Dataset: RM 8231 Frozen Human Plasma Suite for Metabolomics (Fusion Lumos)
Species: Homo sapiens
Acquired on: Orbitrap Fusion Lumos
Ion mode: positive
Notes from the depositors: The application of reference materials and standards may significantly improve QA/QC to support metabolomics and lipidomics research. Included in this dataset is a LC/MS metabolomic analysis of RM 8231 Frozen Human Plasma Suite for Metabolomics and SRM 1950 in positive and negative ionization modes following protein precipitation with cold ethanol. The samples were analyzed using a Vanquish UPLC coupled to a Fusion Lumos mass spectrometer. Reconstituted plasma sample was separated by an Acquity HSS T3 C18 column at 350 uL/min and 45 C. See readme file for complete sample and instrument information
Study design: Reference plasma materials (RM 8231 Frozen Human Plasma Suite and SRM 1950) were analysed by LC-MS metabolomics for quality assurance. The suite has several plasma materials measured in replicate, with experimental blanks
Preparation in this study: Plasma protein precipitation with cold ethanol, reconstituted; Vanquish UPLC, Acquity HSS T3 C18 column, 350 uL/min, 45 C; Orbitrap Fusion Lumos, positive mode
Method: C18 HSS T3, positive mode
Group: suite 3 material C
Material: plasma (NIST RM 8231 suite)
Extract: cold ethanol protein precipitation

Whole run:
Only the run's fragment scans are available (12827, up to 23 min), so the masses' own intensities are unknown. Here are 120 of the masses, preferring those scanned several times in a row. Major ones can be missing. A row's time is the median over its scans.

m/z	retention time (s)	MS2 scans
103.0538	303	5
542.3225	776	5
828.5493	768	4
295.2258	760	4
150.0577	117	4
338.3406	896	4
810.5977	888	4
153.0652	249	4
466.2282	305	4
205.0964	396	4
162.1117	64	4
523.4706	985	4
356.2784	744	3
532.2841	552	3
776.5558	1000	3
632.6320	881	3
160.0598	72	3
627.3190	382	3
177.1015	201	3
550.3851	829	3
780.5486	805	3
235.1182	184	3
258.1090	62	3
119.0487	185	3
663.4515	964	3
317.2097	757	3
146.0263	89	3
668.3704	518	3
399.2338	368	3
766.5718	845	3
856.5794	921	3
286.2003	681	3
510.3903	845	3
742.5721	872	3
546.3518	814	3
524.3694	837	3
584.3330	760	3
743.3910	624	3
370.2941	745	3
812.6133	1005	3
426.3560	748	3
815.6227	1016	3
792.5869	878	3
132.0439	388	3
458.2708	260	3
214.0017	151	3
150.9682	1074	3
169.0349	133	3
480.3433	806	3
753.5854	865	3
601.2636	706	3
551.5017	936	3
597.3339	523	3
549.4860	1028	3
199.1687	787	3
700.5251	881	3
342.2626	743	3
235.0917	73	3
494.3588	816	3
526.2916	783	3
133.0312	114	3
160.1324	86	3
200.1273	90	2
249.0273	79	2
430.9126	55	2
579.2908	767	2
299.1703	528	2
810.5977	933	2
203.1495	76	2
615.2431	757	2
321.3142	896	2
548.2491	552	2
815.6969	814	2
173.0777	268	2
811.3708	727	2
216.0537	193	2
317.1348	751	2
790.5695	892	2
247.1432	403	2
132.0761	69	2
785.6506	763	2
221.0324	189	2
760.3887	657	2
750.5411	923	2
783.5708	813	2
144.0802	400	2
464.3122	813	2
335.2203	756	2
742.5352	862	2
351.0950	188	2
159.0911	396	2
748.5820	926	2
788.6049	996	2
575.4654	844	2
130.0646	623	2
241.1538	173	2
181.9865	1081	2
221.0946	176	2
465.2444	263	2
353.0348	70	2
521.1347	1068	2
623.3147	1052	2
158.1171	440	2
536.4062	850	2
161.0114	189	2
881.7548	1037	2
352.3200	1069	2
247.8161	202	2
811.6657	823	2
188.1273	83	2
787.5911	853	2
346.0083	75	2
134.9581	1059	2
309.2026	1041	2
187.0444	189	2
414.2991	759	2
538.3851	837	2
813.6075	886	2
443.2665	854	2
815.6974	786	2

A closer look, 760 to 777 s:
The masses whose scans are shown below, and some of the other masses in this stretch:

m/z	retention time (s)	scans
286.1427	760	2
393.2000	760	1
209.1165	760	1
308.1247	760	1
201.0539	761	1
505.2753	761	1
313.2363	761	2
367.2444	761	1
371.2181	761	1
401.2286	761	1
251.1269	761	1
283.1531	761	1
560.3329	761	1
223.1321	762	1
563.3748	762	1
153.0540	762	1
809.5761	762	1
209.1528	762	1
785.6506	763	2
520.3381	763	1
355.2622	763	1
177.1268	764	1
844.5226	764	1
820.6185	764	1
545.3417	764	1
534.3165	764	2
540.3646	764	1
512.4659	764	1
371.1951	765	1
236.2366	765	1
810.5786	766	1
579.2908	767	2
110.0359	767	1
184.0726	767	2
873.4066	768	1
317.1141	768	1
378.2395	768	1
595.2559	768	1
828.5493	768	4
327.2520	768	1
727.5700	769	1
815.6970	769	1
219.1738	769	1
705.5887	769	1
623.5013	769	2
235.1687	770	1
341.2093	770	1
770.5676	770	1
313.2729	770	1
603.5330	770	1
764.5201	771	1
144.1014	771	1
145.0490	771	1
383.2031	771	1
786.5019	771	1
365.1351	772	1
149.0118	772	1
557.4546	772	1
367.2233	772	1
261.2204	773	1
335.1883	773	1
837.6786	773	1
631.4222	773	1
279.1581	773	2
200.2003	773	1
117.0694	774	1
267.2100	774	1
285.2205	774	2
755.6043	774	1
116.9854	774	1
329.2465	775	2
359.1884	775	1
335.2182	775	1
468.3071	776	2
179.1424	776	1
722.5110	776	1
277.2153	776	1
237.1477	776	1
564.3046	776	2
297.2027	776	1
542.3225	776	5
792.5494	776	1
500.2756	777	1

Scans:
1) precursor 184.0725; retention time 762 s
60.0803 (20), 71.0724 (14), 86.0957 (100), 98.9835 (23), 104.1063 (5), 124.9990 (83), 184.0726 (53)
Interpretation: Ion formula C5H15NO4P+; adduct and structure open.
Peaks: 184.0726 = precursor; 124.9990 = C2H6O4P+; 104.1063 = C5H14NO+; 98.9835 = H4O4P+; 86.0957 = C5H12N+; 60.0803 = C3H10N+

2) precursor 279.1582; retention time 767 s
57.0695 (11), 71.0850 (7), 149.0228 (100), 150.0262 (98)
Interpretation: Likely formula C16H22O4 ([M+H]+, ion C16H23O4+). Likely class: Benzene and substituted derivatives.
Peaks: 149.0228 = C8H5O3+; 71.0850 = C5H11+; 57.0695 = C4H9+

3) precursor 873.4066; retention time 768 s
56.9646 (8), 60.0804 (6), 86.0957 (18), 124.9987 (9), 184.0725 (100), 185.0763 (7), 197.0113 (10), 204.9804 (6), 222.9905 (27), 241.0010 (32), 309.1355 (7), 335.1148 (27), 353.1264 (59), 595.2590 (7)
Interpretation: Fragments with one fitting formula: 86.0957 C5H12N+, 60.0804 C3H10N+. No formula scored well. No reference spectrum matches.

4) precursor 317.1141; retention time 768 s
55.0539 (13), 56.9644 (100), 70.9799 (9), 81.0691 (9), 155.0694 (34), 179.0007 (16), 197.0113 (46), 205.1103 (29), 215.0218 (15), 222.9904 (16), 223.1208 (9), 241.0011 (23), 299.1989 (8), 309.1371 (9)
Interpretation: Ion formula C16H22KO4+; adduct and structure open. This ion alone may not settle the call. Some main peaks are unassigned, so the spectrum may be mixed.

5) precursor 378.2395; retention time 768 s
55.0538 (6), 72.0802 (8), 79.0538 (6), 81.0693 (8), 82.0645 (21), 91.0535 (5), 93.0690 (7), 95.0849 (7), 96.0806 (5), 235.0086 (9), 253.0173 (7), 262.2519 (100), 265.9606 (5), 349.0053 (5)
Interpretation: Ion formula C18H37NO5P+; adduct and structure open.

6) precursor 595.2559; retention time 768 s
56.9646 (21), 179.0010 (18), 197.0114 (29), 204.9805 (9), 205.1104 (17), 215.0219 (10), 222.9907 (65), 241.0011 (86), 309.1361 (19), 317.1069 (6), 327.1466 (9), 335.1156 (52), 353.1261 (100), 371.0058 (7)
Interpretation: Tentative composition C34H37FN2NaO5+. This ion alone may not settle the call.
Peaks: 317.1069 = C20H14FN2O+; 205.1104 = C10H15FN2Na+

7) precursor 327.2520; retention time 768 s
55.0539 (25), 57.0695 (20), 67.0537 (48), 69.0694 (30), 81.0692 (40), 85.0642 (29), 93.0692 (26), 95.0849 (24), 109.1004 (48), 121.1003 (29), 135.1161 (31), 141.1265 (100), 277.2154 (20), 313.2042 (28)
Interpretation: Likely formula C19H34O4 ([M+H]+, ion C19H35O4+). Likely class: Fatty Acyls.
Peaks: 141.1265 = C9H17O+; 135.1161 = C10H15+; 121.1003 = C9H13+; 109.1004 = C8H13+; 95.0849 = C7H11+; 93.0692 = C7H9+; 85.0642 = C5H9O+; 81.0692 = C6H9+; 69.0694 = C5H9+; 67.0537 = C5H7+; 57.0695 = C4H9+; 55.0539 = C4H7+
Structure candidates for C19H34O4 [M+H]+, most likely first: CCCCCC(=O)CCCC(=O)CCCCCCCC(=O)OC (in silico): 0.12; other: 0.88

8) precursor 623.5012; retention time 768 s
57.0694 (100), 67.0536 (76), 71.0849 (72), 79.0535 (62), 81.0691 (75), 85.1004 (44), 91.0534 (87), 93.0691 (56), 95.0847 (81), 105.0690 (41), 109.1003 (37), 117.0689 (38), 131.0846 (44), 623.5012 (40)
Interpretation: Tentative composition C41H67O4+.
Peaks: 623.5012 = precursor; 131.0846 = C10H11+; 117.0689 = C9H9+; 109.1003 = C8H13+; 105.0690 = C8H9+; 95.0847 = C7H11+; 93.0691 = C7H9+; 91.0534 = C7H7+; 85.1004 = C6H13+; 81.0691 = C6H9+; 79.0535 = C6H7+; 71.0849 = C5H11+; 67.0536 = C5H7+; 57.0694 = C4H9+

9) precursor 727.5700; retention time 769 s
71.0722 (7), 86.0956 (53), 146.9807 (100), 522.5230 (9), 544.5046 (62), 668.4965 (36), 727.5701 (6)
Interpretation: Likely formula C39H81N2O6P ([M+Na]+, ion C39H81N2NaO6P+).
Peaks: 727.5701 = precursor; 668.4965 = C36H72NNaO6P+; 544.5046 = C36H66NO2+; 146.9807 = C2H5NaO4P+; 86.0956 = C5H12N+

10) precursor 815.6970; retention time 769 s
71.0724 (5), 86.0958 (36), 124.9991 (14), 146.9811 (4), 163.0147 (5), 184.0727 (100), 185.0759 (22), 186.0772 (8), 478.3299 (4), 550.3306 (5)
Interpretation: [M+H]+ of SM 42:1;O2, C47H95N2O6P.
Peaks: 184.0727 = C5H15NO4P+; 163.0147 = C5H8O4P+; 124.9991 = C2H6O4P+; 86.0958 = C5H12N+

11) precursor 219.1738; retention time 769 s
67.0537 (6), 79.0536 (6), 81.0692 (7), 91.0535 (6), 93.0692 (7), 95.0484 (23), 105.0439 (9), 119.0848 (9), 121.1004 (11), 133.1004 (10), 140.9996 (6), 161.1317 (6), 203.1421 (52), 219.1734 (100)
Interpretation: Ion formula C15H23O+; adduct and structure open.
Peaks: 219.1734 = precursor; 203.1421 = C14H19O+; 161.1317 = C12H17+; 133.1004 = C10H13+; 121.1004 = C9H13+; 119.0848 = C9H11+; 95.0484 = C6H7O+; 93.0692 = C7H9+; 91.0535 = C7H7+; 81.0692 = C6H9+; 79.0536 = C6H7+; 67.0537 = C5H7+

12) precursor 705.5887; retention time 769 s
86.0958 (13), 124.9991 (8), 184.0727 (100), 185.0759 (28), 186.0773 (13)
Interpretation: Appears at about the same time as scan 9, and the two masses fit one molecule, C39H81N2O6P, as [M+Na]+ there and [M+H]+ here. sphingomyelin; SM 34:0;O2; C39H81N2O6P; [M+H]+. Sum composition; the individual chains are not resolved.
Peaks: 184.0727 = C5H15NO4P+; 124.9991 = C2H6O4P+; 86.0958 = C5H12N+

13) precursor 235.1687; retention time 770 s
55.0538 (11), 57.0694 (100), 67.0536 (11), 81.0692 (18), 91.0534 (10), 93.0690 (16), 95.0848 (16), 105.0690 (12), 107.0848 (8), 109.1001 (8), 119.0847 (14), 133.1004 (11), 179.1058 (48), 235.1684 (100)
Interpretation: Tentatively 3,5-Ditert-butyl-4-hydroxybenzaldehyde, CC(C)(C)c1cc(C=O)cc(C(C)(C)C)c1O or a related isomer (C15H22O2, [M+H]+).
Peaks: 235.1684 = precursor; 179.1058 = C11H15O2+; 133.1004 = C10H13+; 119.0847 = C9H11+; 109.1001 = C8H13+; 107.0848 = C8H11+; 105.0690 = C8H9+; 95.0848 = C7H11+; 93.0690 = C7H9+; 91.0534 = C7H7+; 81.0692 = C6H9+; 67.0536 = C5H7+; 57.0694 = C4H9+; 55.0538 = C4H7+
Structure candidates for C15H22O2 [M+H]+, most likely first: 3,5-Ditert-butyl-4-hydroxybenzaldehyde, CC(C)(C)c1cc(C=O)cc(C(C)(C)C)c1O: 0.26; 3,5-Di-tert-butylsalicylaldehyde, CC(C)(C)c1cc(C=O)c(O)c(C(C)(C)C)c1: 0.12; other: 0.62

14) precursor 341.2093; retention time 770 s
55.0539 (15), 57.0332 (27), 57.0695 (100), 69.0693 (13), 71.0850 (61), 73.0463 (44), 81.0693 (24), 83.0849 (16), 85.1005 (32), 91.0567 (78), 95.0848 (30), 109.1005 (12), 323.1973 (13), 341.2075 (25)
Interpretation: Losses from the precursor: H2O to 323.1973. Fragments with one fitting formula: 109.1005 C8H13+, 95.0848 C7H11+, 85.1005 C6H13+, 83.0849 C6H11+, 81.0693 C6H9+, 71.0850 C5H11+, 69.0693 C5H9+, 57.0695 C4H9+, 57.0332 C3H5O+, 55.0539 C4H7+. No formula scored well. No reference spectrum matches.

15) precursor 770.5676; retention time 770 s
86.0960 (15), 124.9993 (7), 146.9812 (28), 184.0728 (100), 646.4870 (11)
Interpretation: Tentative composition C43H81NO8P+.
Peaks: 184.0728 = C5H15NO4P+; 124.9993 = C2H6O4P+; 86.0960 = C5H12N+

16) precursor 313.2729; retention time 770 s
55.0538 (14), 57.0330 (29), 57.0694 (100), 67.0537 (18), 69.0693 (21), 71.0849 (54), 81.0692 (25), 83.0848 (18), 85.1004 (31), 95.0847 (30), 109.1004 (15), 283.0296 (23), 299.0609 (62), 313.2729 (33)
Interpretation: Tentatively the lipid MG 16:0 (C19H38O4, [M+H-H2O]+).
Peaks: 313.2729 = precursor; 109.1004 = C8H13+; 95.0847 = C7H11+; 85.1004 = C6H13+; 83.0848 = C6H11+; 81.0692 = C6H9+; 71.0849 = C5H11+; 69.0693 = C5H9+; 67.0537 = C5H7+; 57.0694 = C4H9+; 57.0330 = C3H5O+; 55.0538 = C4H7+

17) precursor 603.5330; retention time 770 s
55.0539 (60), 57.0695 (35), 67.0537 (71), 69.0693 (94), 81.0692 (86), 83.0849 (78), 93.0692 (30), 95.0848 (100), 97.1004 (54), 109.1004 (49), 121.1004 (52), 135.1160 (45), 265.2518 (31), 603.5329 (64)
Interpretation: Fragments with one fitting formula: 135.1160 C10H15+, 121.1004 C9H13+, 109.1004 C8H13+, 97.1004 C7H13+, 95.0848 C7H11+, 93.0692 C7H9+, 83.0849 C6H11+, 81.0692 C6H9+, 69.0693 C5H9+, 67.0537 C5H7+, 57.0695 C4H9+, 55.0539 C4H7+. No formula scored well. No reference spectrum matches.

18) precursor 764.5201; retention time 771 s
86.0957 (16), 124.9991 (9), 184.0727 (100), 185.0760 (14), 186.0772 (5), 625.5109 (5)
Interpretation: Tentative composition C43H75NO8P+. Likely class: Glycerophospholipids.
Peaks: 184.0727 = C5H15NO4P+; 124.9991 = C2H6O4P+; 86.0957 = C5H12N+

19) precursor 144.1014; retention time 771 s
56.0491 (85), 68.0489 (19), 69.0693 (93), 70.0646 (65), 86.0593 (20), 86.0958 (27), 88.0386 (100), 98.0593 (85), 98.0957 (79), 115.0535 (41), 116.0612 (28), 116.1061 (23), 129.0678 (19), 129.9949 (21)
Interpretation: Ion formula C7H14NO2+; adduct and structure open.
Peaks: 116.1061 = C6H14NO+; 98.0957 = C6H12N+; 98.0593 = C5H8NO+; 88.0386 = C3H6NO2+; 86.0958 = C5H12N+; 86.0593 = C4H8NO+; 70.0646 = C4H8N+; 69.0693 = C5H9+; 68.0489 = C4H6N+; 56.0491 = C3H6N+

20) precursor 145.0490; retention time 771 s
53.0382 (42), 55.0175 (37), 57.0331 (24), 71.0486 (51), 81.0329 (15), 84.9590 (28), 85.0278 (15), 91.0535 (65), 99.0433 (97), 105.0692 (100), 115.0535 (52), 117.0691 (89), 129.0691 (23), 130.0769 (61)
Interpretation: Ion formula C6H9O4+; adduct and structure open.

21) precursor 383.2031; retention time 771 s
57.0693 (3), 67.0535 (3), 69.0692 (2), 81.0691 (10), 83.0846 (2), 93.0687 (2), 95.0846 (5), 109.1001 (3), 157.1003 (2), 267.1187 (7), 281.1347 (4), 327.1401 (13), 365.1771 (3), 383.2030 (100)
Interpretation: [M+Na]+ of C18H32O7, probably Tributyl citrate, CCCCOC(=O)CC(O)(CC(=O)OCCCC)C(=O)OCCCC. Likely class: Carboxylic acids and derivatives. A better scan would help confirm this.
Peaks: 383.2030 = precursor; 327.1401 = C14H24NaO7+; 281.1347 = C13H22NaO5+; 267.1187 = C12H20NaO5+; 157.1003 = C12H13+; 109.1001 = C8H13+; 95.0846 = C7H11+; 93.0687 = C7H9+; 83.0846 = C6H11+; 81.0691 = C6H9+; 69.0692 = C5H9+; 67.0535 = C5H7+; 57.0693 = C4H9+
Structure candidates for C18H32O7 [M+Na]+, most likely first: Tributyl citrate, CCCCOC(=O)CC(O)(CC(=O)OCCCC)C(=O)OCCCC: 0.83; tris(2-methylpropyl) 2-hydroxypropane-1,2,3-tricarboxylate, CC(C)COC(=O)CC(O)(CC(=O)OCC(C)C)C(=O)OCC(C)C: 0.06; other: 0.11

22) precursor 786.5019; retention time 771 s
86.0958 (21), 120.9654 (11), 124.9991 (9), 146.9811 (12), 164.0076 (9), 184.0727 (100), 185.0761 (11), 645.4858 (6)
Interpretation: Tentative composition C43H74NNaO8P+. Likely class: Glycerophospholipids.
Peaks: 164.0076 = C2H8NNaO4P+; 146.9811 = C2H5NaO4P+; 86.0958 = C5H12N+

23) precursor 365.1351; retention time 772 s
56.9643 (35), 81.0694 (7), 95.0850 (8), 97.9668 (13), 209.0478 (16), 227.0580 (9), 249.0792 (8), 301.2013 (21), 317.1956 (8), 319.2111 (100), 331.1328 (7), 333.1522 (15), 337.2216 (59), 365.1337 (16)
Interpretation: Tentative composition C20H22NaO5+. A better scan would help confirm this. Some main peaks are unassigned, so the spectrum may be mixed.

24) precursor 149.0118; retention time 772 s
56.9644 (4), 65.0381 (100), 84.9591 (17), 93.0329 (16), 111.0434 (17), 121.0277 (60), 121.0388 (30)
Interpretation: Reads as calcium adduct ion (CaC3H9O4+). A better scan would help confirm this.

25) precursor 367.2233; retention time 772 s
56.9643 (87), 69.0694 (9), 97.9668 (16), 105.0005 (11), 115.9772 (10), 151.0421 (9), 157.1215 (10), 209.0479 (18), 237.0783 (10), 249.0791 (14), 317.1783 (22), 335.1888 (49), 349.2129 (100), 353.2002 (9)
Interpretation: Tentative composition C22H32NaO3+. A better scan would help confirm this.

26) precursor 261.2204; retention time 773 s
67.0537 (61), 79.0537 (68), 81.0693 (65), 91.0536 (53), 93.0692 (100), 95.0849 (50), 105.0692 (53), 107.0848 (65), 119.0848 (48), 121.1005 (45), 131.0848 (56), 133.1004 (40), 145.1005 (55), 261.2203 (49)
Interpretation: Ion formula C18H29O+; adduct and structure open.
Peaks: 261.2203 = precursor; 145.1005 = C11H13+; 133.1004 = C10H13+; 131.0848 = C10H11+; 121.1005 = C9H13+; 119.0848 = C9H11+; 107.0848 = C8H11+; 105.0692 = C8H9+; 95.0849 = C7H11+; 93.0692 = C7H9+; 91.0536 = C7H7+; 81.0693 = C6H9+; 79.0537 = C6H7+; 67.0537 = C5H7+

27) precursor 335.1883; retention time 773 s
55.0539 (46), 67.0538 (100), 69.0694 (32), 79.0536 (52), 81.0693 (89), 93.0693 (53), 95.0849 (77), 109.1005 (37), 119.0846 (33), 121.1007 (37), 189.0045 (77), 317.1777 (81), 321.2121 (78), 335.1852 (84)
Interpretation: Losses from the precursor: H2O to 317.1777. Fragments with one fitting formula: 121.1007 C9H13+, 119.0846 C9H11+, 109.1005 C8H13+, 95.0849 C7H11+, 93.0693 C7H9+, 81.0693 C6H9+, 79.0536 C6H7+, 69.0694 C5H9+, 67.0538 C5H7+, 55.0539 C4H7+. No formula scored well. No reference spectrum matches.

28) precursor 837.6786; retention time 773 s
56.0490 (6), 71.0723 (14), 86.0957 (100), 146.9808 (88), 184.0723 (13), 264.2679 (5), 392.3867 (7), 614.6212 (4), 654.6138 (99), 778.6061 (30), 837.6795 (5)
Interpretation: Elutes with scan 10, and together they fit one molecule, C47H95N2O6P, as [M+H]+ there and [M+Na]+ here. Likely the lipid SM 42:1;O2 (C47H95N2O6P, [M+Na]+).
Peaks: 837.6795 = precursor; 654.6138 = C44H80NO2+; 614.6212 = C42H80NO+; 392.3867 = C26H50NO+; 146.9808 = C2H5NaO4P+; 86.0957 = C5H12N+; 56.0490 = C3H6N+

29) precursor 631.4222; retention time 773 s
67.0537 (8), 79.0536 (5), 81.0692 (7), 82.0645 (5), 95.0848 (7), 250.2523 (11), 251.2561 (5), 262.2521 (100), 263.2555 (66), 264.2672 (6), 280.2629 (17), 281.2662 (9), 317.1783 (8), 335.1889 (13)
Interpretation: Fragments with one fitting formula: 95.0848 C7H11+, 82.0645 C5H8N+, 81.0692 C6H9+, 79.0536 C6H7+, 67.0537 C5H7+. No formula scored well. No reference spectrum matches.

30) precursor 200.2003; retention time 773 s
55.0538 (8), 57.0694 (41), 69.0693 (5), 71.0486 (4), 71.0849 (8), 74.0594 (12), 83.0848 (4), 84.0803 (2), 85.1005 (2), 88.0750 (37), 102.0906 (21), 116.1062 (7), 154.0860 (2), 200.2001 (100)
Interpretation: [M+H]+ of C12H25NO; probably Dodecanamide, CCCCCCCCCCCC(N)=O or a near isomer. Likely class: Fatty Acyls.
Peaks: 200.2001 = precursor; 116.1062 = C6H14NO+; 102.0906 = C5H12NO+; 88.0750 = C4H10NO+; 85.1005 = C6H13+; 84.0803 = C5H10N+; 83.0848 = C6H11+; 74.0594 = C3H8NO+; 71.0849 = C5H11+; 71.0486 = C4H7O+; 69.0693 = C5H9+; 57.0694 = C4H9+; 55.0538 = C4H7+

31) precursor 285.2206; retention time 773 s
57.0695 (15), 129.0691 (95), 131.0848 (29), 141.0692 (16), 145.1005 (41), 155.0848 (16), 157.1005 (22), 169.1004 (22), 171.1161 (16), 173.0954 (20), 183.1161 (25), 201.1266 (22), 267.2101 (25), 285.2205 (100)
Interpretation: Ion formula C20H29O+; adduct and structure open.
Peaks: 285.2205 = precursor; 201.1266 = C14H17O+; 183.1161 = C14H15+; 173.0954 = C12H13O+; 171.1161 = C13H15+; 169.1004 = C13H13+; 157.1005 = C12H13+; 155.0848 = C12H11+; 145.1005 = C11H13+; 141.0692 = C11H9+; 131.0848 = C10H11+; 129.0691 = C10H9+; 57.0695 = C4H9+

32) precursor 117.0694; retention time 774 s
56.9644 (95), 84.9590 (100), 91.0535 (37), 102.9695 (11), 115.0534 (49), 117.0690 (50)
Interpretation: Tentative composition C9H9+. The call may need more than this one scan. Some main peaks are unassigned, so the spectrum may be mixed.

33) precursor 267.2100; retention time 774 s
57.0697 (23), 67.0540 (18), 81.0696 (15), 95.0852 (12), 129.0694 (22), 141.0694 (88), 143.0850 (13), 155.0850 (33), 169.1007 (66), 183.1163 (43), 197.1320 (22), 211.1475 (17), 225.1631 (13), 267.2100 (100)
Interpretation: Ion formula C20H27+; adduct and structure open.
Peaks: 267.2100 = precursor; 225.1631 = C17H21+; 211.1475 = C16H19+; 197.1320 = C15H17+; 183.1163 = C14H15+; 169.1007 = C13H13+; 155.0850 = C12H11+; 143.0850 = C11H11+; 141.0694 = C11H9+; 129.0694 = C10H9+; 95.0852 = C7H11+; 81.0696 = C6H9+; 67.0540 = C5H7+; 57.0697 = C4H9+

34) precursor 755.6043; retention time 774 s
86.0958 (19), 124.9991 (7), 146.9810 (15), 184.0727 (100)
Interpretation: [M+H]+ of SM 38:3;O2, C43H83N2O6P.
Peaks: 184.0727 = C5H15NO4P+; 124.9991 = C2H6O4P+; 86.0958 = C5H12N+

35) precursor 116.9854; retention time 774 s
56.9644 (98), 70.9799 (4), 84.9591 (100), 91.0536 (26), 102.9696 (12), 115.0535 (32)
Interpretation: Likely inorganic or metal-containing ion.

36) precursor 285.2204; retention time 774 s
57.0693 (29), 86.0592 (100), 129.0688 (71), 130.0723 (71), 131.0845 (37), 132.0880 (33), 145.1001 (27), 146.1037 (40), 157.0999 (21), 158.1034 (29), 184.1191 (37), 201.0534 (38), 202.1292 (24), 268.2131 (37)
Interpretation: Ion formula C20H29O+; adduct and structure open. A better scan would help confirm this. Some main peaks are unassigned, so the spectrum may be mixed.

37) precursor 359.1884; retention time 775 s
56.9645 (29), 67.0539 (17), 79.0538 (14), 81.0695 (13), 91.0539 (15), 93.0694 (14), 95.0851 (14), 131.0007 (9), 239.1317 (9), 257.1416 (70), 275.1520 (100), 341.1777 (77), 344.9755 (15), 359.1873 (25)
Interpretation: Losses from the precursor: H2O to 341.1777. Fragments with one fitting formula: 95.0851 C7H11+, 93.0694 C7H9+, 91.0539 C7H7+, 81.0695 C6H9+, 79.0538 C6H7+, 67.0539 C5H7+. Commonly read as 91.0539 (benzyl or tropylium), though other structures fit. Candidate ion formulas, none certain: C19H27N4OS+ 0.23. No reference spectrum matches.

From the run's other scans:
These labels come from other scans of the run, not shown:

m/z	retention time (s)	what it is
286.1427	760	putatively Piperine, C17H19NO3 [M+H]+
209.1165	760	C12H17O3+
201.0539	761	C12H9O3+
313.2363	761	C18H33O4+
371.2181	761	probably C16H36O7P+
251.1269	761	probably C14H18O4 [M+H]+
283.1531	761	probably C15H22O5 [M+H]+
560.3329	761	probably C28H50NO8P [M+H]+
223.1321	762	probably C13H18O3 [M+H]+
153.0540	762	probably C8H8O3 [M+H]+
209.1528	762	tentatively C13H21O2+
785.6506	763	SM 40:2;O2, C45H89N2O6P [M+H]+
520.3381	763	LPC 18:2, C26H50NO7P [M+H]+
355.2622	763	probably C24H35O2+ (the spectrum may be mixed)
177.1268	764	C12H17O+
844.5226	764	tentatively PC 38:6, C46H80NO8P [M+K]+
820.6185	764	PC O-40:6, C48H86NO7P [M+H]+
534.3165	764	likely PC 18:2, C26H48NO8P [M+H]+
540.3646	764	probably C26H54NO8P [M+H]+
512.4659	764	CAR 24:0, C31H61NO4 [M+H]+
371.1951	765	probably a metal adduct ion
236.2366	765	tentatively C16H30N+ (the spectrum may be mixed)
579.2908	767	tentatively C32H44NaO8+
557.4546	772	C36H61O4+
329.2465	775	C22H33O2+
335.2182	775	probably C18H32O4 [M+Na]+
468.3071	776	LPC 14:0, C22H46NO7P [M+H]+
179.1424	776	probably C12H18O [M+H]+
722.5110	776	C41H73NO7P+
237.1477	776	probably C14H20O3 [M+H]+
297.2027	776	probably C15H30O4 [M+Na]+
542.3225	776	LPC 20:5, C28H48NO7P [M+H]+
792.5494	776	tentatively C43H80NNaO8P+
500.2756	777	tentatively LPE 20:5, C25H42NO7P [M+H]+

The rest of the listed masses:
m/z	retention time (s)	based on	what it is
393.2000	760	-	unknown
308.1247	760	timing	probably [M+Na]+ of the molecule that gives 286.1427 (putatively Piperine)
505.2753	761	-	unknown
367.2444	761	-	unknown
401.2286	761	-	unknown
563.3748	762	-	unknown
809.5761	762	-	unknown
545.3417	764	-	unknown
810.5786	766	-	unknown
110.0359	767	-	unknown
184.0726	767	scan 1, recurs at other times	C5H15NO4P+ (perhaps background, or a peak's tail)
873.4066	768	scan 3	unknown
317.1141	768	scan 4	probably C16H22KO4+ (the spectrum may be mixed)
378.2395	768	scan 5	probably C18H37NO5P+
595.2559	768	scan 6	tentatively C34H37FN2NaO5+
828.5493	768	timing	probably [M+Na]+ of the molecule that gives 844.5226 (tentatively PC 38:6)
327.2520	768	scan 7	probably C19H34O4 [M+H]+
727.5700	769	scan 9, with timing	probably [M+Na]+ of the molecule that gives 705.5887 (SM 34:0;O2)
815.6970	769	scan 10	SM 42:1;O2, C47H95N2O6P [M+H]+
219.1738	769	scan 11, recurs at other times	C15H23O+ (perhaps background, or a peak's tail)
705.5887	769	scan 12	SM 34:0;O2, C39H81N2O6P [M+H]+
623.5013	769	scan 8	tentatively C41H67O4+
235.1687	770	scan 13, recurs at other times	tentatively 3,5-Ditert-butyl-4-hydroxybenzaldehyde or an isomer, C15H22O2 [M+H]+, usually a lab contaminant (perhaps background, or a peak's tail)
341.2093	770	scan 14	unknown
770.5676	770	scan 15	tentatively C43H81NO8P+
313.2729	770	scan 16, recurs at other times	tentatively MG 16:0, C19H38O4 [M+H-H2O]+ (perhaps background, or a peak's tail)
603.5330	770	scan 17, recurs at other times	unknown (perhaps background, or a peak's tail)
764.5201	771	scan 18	tentatively C43H75NO8P+
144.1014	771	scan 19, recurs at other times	C7H14NO2+ (perhaps background, or a peak's tail)
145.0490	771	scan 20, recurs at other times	probably C6H9O4+ (perhaps background, or a peak's tail)
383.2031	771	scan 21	likely Tributyl citrate, C18H32O7 [M+Na]+, usually a lab contaminant
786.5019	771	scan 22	tentatively C43H74NNaO8P+
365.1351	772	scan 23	tentatively C20H22NaO5+ (the spectrum may be mixed)
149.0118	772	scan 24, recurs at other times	probably a calcium adduct ion (perhaps background, or a peak's tail)
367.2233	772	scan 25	tentatively C22H32NaO3+
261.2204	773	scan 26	C18H29O+
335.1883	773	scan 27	unknown
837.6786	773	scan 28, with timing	probably [M+Na]+ of the molecule that gives 815.6970 (SM 42:1;O2)
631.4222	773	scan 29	unknown
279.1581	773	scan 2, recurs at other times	probably C16H22O4 [M+H]+ (perhaps background, or a peak's tail)
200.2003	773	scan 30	likely Dodecanamide or an isomer, C12H25NO [M+H]+, usually a lab contaminant
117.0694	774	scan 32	tentatively C9H9+ (the spectrum may be mixed)
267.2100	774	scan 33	C20H27+
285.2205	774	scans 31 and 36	C20H29O+
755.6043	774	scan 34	SM 38:3;O2, C43H83N2O6P [M+H]+
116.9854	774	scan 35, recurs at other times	probably an inorganic or metal-containing ion (perhaps background, or a peak's tail)
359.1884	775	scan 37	unknown
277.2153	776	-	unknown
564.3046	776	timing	probably [M+Na]+ of the molecule that gives 542.3225 (LPC 20:5)

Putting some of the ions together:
- At 760 s, 2 masses probably come from one molecule, putatively Piperine (C17H19NO3): 286.1427 [M+H]+ and 308.1247 [M+Na]+.
- At 764 s, 2 masses probably come from one molecule, tentatively PC 38:6 (C46H80NO8P): 844.5226 [M+K]+ and 828.5493 [M+Na]+.
- At 769 s, 2 masses probably come from one molecule, SM 42:1;O2 (C47H95N2O6P): 815.6970 [M+H]+ and 837.6786 [M+Na]+.
- At 769 s, 2 masses probably come from one molecule, SM 34:0;O2 (C39H81N2O6P): 705.5887 [M+H]+ and 727.5700 [M+Na]+.
- At 776 s, 2 masses probably come from one molecule, LPC 20:5 (C28H48NO7P): 542.3225 [M+H]+ and 564.3046 [M+Na]+.